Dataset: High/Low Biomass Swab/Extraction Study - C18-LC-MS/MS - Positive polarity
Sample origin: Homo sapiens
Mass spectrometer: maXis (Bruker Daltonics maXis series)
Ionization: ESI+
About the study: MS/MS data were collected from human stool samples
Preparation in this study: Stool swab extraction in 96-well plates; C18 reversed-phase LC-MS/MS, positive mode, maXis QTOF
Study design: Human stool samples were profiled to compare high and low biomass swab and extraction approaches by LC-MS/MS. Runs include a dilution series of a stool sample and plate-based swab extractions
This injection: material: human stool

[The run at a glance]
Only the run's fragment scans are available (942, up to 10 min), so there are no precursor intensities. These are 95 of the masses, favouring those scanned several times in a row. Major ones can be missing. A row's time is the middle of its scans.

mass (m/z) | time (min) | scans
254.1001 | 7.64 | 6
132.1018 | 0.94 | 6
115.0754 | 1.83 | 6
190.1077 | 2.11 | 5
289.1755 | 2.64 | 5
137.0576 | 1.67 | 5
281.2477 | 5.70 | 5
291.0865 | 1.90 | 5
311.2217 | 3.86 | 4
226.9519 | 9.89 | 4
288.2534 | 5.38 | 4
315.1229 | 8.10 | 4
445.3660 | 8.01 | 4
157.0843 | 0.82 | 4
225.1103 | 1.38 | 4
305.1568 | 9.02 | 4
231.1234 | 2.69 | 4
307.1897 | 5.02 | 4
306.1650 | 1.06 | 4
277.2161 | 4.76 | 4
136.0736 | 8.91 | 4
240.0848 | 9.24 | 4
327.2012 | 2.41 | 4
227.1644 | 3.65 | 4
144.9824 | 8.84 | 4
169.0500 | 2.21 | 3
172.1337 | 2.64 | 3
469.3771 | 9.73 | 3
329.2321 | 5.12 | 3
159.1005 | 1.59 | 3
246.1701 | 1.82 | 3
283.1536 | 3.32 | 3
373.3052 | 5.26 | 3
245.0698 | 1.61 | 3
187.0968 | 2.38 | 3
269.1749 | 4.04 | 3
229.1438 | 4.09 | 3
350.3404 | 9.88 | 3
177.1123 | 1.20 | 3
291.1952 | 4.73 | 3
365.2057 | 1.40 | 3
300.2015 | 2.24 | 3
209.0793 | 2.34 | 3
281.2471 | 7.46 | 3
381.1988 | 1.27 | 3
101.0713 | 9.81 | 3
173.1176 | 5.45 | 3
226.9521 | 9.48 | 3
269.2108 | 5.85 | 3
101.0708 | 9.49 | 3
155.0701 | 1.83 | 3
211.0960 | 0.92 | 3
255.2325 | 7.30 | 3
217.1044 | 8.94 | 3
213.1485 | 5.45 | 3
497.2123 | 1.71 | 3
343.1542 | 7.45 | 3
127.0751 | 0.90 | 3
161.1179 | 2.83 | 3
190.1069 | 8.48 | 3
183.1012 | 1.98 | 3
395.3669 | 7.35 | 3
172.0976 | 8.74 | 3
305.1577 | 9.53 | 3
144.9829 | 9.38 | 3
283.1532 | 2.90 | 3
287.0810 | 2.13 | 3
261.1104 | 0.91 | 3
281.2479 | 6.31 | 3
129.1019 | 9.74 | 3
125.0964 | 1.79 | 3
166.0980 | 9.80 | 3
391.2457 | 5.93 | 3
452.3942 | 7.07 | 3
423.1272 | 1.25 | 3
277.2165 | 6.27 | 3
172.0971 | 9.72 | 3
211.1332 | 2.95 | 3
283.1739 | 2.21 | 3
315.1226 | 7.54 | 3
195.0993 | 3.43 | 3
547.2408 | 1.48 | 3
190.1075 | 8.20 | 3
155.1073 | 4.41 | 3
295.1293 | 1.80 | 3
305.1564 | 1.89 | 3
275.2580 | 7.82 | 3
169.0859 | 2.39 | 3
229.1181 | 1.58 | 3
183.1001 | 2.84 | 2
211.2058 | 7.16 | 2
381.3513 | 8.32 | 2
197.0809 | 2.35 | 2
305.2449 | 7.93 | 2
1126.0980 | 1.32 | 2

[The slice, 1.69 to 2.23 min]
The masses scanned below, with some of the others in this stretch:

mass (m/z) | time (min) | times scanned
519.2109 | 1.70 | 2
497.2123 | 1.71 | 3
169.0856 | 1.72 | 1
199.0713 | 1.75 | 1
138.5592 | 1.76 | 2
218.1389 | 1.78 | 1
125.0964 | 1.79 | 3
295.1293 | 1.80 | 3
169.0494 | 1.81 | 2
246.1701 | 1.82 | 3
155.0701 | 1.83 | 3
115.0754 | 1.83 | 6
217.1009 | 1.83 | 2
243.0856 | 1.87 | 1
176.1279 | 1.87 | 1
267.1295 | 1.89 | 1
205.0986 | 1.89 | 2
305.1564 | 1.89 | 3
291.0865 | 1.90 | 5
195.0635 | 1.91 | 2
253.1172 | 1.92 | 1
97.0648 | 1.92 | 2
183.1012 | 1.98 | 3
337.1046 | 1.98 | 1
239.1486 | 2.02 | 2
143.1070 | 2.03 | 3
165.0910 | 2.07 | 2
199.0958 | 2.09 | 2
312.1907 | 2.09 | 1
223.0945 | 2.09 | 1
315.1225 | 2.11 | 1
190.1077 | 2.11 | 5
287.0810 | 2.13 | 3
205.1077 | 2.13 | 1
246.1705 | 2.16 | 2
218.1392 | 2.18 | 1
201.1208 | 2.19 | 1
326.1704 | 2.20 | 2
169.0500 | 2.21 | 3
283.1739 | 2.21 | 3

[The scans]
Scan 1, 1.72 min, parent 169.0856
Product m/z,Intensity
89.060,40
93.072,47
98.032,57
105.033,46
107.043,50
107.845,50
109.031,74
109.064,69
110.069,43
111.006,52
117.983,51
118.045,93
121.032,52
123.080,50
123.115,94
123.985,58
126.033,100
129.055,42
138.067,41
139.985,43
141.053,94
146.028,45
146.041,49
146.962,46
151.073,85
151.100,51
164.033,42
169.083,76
Best ion formula, uncertain: C9H13O3+. Much of the strong signal is not assigned to this ion.

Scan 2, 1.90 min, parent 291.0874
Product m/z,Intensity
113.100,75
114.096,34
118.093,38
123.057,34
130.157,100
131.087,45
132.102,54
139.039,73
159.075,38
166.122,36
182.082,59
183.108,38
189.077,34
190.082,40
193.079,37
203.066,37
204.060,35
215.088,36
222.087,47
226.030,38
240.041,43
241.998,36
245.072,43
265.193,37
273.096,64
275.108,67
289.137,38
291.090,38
Best ion formula, uncertain: C15H15O6+. This scan alone may not settle the call. Much of the strong signal is not assigned to this ion.

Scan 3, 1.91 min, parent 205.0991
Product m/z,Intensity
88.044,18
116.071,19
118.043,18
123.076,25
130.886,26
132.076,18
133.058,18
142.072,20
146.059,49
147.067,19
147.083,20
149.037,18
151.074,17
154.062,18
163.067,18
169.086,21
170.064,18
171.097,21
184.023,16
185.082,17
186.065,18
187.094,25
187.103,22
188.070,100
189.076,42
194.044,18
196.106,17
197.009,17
Ion formula C11H13N2O2+; adduct and structure open. This scan alone may not settle the call. Much of the strong signal is not assigned to this ion.

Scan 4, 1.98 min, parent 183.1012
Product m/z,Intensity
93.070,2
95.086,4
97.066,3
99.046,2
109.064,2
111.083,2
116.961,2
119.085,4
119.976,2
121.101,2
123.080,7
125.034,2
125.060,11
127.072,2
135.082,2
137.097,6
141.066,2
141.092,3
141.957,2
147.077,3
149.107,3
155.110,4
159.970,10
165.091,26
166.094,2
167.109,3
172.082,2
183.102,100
Ion formula C10H15O3+; adduct and structure open.
Fragment ions: 93.070 C7H9+ loss of C3H6O3 | 95.086 C7H11+ loss of C3H4O3 | 97.066 C6H9O+ loss of C4H6O2 | 109.064 C7H9O+ loss of C3H6O2 | 119.085 C9H11+ loss of CH2O2 + H2O | 121.101 C9H13+ loss of CH2O3 | 123.080 C8H11O+ loss of C2H4O2 | 125.060 C7H9O2+ loss of C3H6O | 135.082 C9H11O+ loss of CH4O2 | 137.097 C9H13O+ loss of CH2O2 | 141.092 C8H13O2+ loss of C2H2O | 165.091 C10H13O2+ loss of H2O | 183.102 C10H15O3+ precursor

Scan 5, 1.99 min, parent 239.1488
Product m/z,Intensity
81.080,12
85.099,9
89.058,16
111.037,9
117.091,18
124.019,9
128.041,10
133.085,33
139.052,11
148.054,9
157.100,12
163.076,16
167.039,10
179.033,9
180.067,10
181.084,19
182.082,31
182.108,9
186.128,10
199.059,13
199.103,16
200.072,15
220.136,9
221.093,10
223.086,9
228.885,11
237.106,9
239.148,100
Best ion formula, uncertain: C10H23O6+. The call may need more than this one scan. Much of the strong signal is not assigned to this ion.

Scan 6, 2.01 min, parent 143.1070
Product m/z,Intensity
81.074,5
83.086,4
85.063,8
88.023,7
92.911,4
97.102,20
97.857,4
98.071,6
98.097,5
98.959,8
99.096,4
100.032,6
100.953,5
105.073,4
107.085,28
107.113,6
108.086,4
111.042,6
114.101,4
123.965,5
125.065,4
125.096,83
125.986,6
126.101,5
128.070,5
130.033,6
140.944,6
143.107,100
Ion formula C8H15O2+; adduct and structure open.
Fragment ions: 83.086 C6H11+ loss of C2H4O2 | 85.063 C5H9O+ loss of C3H6O | 97.102 C7H13+ loss of CH2O2 | 107.085 C8H11+ loss of 2 H2O | 125.096 C8H13O+ loss of H2O | 143.107 C8H15O2+ precursor
Chance of each structure for C8H14O2 [M+H]+: 4,6-dimethyloxepan-2-one, CC1COC(=O)CC(C)C1, p=9% | CCCC1CCCC(=O)O1, p=6% | 5,7-dimethyloxepan-2-one, CC1CCC(=O)OC(C)C1, p=5% | gamma-Octanolactone, CCCCC1CCC(=O)O1, p=4% | something else, p=76%

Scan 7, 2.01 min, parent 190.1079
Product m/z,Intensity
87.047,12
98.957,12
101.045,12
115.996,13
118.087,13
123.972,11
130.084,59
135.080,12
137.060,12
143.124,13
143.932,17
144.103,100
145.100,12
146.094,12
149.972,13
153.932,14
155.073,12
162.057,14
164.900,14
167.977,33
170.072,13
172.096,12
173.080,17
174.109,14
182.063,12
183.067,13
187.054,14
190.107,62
Ion formula C8H16NO4+; adduct and structure open. Much of the strong signal is not assigned to this ion.

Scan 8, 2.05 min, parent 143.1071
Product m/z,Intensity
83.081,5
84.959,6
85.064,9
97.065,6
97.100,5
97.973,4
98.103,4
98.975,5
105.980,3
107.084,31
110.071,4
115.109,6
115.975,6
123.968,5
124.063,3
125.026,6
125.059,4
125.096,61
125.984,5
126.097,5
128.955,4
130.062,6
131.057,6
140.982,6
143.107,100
Ion C8H15O2+, likely [M+H]+ of C8H14O2; structure open. This scan alone may not settle the call.
Fragment ions: 85.064 C5H9O+ loss of C3H6O | 97.065 C6H9O+ loss of C2H6O | 97.100 C7H13+ loss of CH2O2 | 125.096 C8H13O+ loss of H2O | 143.107 C8H15O2+ precursor
Chance of each structure for C8H14O2 [M+H]+: CCCC1CCCC(=O)O1, p=7% | gamma-Octanolactone, CCCCC1CCC(=O)O1, p=3% | 4-hydroxy-6-methylhept-3-en-2-one, CC(=O)C=C(O)CC(C)C, p=3% | something else, p=87%

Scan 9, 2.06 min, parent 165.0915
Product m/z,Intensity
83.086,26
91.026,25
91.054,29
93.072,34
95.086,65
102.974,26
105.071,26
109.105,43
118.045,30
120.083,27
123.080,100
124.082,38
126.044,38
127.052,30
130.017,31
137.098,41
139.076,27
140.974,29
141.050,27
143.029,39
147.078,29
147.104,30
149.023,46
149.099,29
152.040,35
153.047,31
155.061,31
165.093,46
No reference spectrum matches. No confident formula. Neutral losses: C2H2O to 123.080, C2H4O2 to 105.071. Low-mass fragments fit 95.086 C7H11+, 83.086 C6H11+.

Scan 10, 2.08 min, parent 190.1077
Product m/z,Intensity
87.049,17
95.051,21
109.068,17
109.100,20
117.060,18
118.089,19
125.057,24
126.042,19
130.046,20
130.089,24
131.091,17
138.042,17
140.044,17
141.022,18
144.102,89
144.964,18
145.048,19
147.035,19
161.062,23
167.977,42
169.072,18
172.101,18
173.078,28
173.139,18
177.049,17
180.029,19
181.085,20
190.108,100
Ion formula C8H16NO4+; adduct and structure open. Much of the strong signal is not assigned to this ion.

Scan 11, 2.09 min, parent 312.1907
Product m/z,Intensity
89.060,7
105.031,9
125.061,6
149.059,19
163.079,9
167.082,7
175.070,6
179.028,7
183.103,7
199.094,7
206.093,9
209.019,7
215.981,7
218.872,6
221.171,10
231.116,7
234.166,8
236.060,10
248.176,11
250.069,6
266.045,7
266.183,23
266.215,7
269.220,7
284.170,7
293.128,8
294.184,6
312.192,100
Best ion formula, uncertain: C15H26N3O4+. The call may need more than this one scan.

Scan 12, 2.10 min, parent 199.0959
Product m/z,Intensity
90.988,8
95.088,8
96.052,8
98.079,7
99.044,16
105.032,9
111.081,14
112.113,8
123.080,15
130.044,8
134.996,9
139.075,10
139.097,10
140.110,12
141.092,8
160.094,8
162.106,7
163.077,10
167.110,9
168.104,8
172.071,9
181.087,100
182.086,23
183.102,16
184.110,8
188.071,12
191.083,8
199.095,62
Best ion formula, uncertain: C10H15O4+.
Fragment ions: 99.044 C5H7O2+ loss of C5H8O2 | 105.032 C7H5O+ | 111.081 C7H11O+ loss of C3H4O3 | 123.080 C8H11O+ loss of C2H4O3 | 139.075 C8H11O2+ loss of C2H4O2 | 141.092 C8H13O2+ loss of C2H2O2 | 181.087 C10H13O3+ loss of H2O | 199.095 C10H15O4+ precursor

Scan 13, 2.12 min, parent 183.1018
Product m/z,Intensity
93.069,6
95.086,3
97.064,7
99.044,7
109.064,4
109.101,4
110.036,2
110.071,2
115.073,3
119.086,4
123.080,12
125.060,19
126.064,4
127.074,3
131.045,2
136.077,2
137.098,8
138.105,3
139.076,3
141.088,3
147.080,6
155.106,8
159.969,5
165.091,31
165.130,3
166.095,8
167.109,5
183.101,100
Ion formula C10H15O3+; adduct and structure open.
Fragment ions: 93.069 C7H9+ loss of C3H6O3 | 95.086 C7H11+ loss of C3H4O3 | 97.064 C6H9O+ loss of C4H6O2 | 99.044 C5H7O2+ loss of C5H8O | 109.064 C7H9O+ loss of C3H6O2 | 109.101 C8H13+ loss of C2H2O3 | 119.086 C9H11+ loss of CH2O2 + H2O | 123.080 C8H11O+ loss of C2H4O2 | 125.060 C7H9O2+ loss of C3H6O | 137.098 C9H13O+ loss of CH2O2 | 139.076 C8H11O2+ loss of C2H4O | 147.080 C10H11O+ loss of 2 H2O | 155.106 C9H15O2+ loss of CO | 165.091 C10H13O2+ loss of H2O | 183.101 C10H15O3+ precursor

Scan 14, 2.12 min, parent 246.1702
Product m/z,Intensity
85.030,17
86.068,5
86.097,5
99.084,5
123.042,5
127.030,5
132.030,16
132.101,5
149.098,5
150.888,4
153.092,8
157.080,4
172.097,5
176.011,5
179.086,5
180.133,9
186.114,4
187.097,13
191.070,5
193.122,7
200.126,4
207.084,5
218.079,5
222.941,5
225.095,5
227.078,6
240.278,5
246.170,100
Best ion formula, uncertain: C12H24NO4+. This scan alone may not settle the call.

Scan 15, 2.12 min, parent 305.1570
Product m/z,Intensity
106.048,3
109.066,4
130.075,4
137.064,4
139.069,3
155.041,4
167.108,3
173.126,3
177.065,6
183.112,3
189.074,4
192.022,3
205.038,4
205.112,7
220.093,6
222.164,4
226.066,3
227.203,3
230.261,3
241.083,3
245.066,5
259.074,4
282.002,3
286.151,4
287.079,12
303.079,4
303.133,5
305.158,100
Best ion formula, uncertain: C12H26NaO7+. This ion alone may not settle the call.

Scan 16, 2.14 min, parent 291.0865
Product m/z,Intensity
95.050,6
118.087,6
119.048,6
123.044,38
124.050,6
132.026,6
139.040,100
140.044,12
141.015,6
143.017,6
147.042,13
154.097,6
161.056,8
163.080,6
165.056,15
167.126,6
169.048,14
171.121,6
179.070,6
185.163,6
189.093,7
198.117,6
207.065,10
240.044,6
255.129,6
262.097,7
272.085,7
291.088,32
Ion formula C15H15O6+; adduct and structure open. Class: Flavonoids.
Fragment ions: 95.050 C6H7O+ loss of C9H8O5 | 123.044 C7H7O2+ loss of C8H8O4 | 139.040 C7H7O3+ loss of C8H8O3 | 169.048 C8H9O4+ loss of C7H6O2 | 179.070 C10H11O3+ loss of C5H4O3 | 207.065 C11H11O4+ loss of C4H4O2 | 291.088 C15H15O6+ precursor
Chance of each structure for C15H14O6 [M+H]+: epicatechin, Oc1cc(O)c2c(c1)OC(c1ccc(O)c(O)c1)C(O)C2, p=24% | 2-(2,3-dihydroxyphenyl)-3,4-dihydro-2H-chromene-3,5,7-triol, Oc1cc(O)c2c(c1)OC(c1cccc(O)c1O)C(O)C2, p=13% | 3`,4,4`,5,7-Pentahydroxyflavan, Oc1cc(O)c2c(c1)OC(c1ccc(O)c(O)c1)CC2O, p=6% | something else, p=57%

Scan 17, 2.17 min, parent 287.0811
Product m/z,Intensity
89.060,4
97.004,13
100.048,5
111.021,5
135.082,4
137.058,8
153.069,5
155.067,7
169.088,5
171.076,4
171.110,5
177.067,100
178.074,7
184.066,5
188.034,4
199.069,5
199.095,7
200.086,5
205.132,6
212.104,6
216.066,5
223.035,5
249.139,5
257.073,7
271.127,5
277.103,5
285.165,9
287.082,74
Best ion formula, uncertain: C9H21O6P2+. This scan alone may not settle the call.
Fragment ions: 89.060 C4H9O2+ loss of C5H12O4P2 | 97.004 CH6O3P+ loss of C8H15O3P | 111.021 C2H8O3P+ loss of C7H13O3P | 135.082 C9H11O+ | 177.067 C7H14O3P+ loss of C2H7O3P | 257.073 C8H19O5P2+ loss of CH2O | 287.082 C9H21O6P2+ precursor
Chance of each structure for C9H20O6P2 [M+H]+: CCC1(COP(C)(=O)OC)COP(C)(=O)OC1, p=48% | something else, p=52%

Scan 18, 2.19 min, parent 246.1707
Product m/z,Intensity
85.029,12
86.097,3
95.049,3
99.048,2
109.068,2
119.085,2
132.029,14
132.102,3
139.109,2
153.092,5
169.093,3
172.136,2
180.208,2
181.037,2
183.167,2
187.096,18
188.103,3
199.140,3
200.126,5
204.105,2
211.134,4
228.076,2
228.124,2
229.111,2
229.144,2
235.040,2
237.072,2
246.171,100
Best ion formula, uncertain: C12H24NO4+. This scan alone may not settle the call.
Fragment ions: 85.029 C4H5O2+ loss of C8H19NO2 | 86.097 C5H12N+ loss of C7H12O4 | 95.049 C6H7O+ | 119.085 C9H11+ | 132.029 C4H6NO4+ loss of C8H18 | 132.102 C6H14NO2+ loss of C6H10O2 | 153.092 C9H13O2+ | 187.096 C9H15O4+ loss of C3H9N | 211.134 C12H19O3+ loss of H2O + NH3 | 229.144 C12H21O4+ loss of NH3 | 246.171 C12H24NO4+ precursor

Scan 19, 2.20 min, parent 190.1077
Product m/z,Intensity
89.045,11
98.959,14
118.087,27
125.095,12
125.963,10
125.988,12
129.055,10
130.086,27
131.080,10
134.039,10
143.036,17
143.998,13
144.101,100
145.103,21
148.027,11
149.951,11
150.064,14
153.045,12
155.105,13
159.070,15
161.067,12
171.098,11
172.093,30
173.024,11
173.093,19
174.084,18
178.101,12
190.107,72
Ion formula C8H16NO4+; adduct and structure open. Much of the strong signal is not assigned to this ion.

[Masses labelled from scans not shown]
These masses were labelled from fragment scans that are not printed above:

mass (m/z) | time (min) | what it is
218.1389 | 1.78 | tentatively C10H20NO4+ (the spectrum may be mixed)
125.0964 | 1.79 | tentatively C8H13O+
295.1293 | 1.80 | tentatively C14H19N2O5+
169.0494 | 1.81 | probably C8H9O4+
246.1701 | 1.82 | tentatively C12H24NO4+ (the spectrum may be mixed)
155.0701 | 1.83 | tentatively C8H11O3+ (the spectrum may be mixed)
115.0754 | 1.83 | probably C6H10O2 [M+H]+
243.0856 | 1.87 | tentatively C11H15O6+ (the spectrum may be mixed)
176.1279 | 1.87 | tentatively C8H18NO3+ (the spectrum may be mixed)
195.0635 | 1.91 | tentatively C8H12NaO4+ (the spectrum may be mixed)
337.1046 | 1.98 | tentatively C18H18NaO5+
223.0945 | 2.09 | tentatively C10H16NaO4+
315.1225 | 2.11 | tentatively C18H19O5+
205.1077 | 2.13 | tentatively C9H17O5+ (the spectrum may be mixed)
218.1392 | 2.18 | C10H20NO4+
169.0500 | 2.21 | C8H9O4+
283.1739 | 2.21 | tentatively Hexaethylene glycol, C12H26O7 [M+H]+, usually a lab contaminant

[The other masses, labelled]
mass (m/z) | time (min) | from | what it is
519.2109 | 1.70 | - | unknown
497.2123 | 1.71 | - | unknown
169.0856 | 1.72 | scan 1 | tentatively C9H13O3+ (the spectrum may be mixed)
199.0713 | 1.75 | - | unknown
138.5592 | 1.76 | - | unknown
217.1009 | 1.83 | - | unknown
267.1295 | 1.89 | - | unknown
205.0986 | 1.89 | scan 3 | probably C11H13N2O2+ (the spectrum may be mixed)
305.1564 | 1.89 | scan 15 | tentatively C12H26NaO7+
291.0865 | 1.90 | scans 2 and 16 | tentatively C15H15O6+ (the spectrum may be mixed)
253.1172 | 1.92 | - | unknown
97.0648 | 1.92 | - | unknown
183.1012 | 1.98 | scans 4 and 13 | C10H15O3+
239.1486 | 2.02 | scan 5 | tentatively C10H23O6+ (the spectrum may be mixed)
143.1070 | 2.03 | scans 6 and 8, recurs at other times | probably C8H14O2 [M+H]+ (perhaps background, or a peak's tail)
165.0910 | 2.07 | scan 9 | unknown
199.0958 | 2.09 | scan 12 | tentatively C10H15O4+
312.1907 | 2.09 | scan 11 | tentatively C15H26N3O4+
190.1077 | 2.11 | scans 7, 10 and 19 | probably C8H16NO4+ (the spectrum may be mixed)
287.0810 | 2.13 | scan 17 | tentatively C9H21O6P2+
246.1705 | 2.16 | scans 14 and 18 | tentatively C12H24NO4+
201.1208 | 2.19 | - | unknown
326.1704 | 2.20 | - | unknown